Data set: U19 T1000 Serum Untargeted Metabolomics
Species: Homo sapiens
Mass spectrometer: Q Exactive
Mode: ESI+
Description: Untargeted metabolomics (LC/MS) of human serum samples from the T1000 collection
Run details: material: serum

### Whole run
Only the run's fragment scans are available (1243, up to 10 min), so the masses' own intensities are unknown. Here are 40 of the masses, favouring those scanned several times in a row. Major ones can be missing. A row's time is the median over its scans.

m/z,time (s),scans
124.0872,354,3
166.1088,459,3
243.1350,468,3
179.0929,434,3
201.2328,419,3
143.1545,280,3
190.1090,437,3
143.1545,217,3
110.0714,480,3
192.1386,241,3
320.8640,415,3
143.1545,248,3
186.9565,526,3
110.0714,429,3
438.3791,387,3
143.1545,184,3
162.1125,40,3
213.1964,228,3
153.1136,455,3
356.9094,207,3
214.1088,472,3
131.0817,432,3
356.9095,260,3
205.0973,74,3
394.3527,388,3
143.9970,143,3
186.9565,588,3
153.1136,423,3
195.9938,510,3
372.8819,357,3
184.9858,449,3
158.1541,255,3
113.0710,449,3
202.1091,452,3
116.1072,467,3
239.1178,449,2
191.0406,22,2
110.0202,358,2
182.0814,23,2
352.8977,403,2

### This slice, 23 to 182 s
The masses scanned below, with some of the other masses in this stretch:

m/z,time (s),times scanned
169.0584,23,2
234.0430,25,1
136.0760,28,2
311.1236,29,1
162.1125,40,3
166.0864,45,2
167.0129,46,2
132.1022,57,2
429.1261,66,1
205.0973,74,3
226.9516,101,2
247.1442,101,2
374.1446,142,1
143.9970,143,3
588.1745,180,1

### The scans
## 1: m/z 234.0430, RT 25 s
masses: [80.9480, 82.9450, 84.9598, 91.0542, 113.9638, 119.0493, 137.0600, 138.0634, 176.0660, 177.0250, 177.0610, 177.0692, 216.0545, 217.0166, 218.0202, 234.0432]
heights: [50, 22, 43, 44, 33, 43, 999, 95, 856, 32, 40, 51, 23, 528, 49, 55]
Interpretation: Best ion formula, uncertain: C8H12NO5S+. The call may need more than this one scan.
Annotated peaks:
- 234.0432: C8H12NO5S+ (precursor)
- 217.0166: C8H9O5S+ loss of NH3
- 137.0600: C8H9O2+ loss of H3NO3S
- 119.0493: C8H7O+
- 91.0542: C7H7+

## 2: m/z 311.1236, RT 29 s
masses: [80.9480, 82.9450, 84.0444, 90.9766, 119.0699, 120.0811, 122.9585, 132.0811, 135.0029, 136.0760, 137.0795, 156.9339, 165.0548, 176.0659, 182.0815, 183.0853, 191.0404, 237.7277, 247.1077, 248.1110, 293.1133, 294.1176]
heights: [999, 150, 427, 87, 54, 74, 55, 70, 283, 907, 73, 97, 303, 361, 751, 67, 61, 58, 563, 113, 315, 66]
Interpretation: The ion is C14H19N2O6+. Likely class: Carboxylic acids and derivatives. This scan alone may not settle the call.
Annotated peaks:
- 293.1133: C14H17N2O5+ loss of H2O
- 247.1077: C13H15N2O3+ loss of CH2O2 + H2O
- 182.0815: C9H12NO3+
- 165.0548: C9H9O3+
- 136.0760: C8H10NO+
- 135.0029: C2H3N2O5+
- 132.0811: C9H10N+
- 120.0811: C8H10N+
- 119.0699: C5H11O3+
- 84.0444: C4H6NO+

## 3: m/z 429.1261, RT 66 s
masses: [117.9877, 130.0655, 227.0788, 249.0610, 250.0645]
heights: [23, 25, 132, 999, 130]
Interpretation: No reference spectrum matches. Tentative formulas, best first: C17H25N4O5S2+ 0.16.

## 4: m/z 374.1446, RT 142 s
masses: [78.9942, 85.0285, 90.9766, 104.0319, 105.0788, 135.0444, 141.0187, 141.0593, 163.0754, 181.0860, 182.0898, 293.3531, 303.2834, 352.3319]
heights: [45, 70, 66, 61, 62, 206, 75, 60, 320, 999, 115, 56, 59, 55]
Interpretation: Ion C16H24NO9+, likely [M+NH4]+ of C16H20O9; structure open.
Annotated peaks:
- 181.0860: C10H13O3+
- 163.0754: C10H11O2+
- 141.0187: C6H5O4+
- 135.0444: C8H7O2+
- 85.0285: C4H5O2+

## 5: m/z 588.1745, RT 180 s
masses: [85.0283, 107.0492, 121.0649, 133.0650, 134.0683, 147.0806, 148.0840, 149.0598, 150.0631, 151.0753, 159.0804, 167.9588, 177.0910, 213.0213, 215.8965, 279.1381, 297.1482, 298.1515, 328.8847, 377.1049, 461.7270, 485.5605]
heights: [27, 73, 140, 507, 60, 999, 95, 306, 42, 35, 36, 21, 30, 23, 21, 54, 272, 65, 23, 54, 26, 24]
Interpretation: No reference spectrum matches. No formula scored well. Low-mass fragments fit 121.0649 C8H9O+, 107.0492 C7H7O+.

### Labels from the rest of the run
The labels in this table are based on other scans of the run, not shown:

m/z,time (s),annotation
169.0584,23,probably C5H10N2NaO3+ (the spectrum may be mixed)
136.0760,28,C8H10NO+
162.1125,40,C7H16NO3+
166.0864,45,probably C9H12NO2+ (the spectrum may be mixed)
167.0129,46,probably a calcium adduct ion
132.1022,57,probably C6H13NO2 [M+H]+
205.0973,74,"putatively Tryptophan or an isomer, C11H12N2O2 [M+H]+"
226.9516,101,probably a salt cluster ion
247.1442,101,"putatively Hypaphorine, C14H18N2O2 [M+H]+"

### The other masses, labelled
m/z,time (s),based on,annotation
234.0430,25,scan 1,tentatively C8H12NO5S+
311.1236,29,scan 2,probably C14H19N2O6+
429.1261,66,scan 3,not assigned
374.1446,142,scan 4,probably C16H20O9 [M+NH4]+
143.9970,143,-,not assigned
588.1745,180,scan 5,not assigned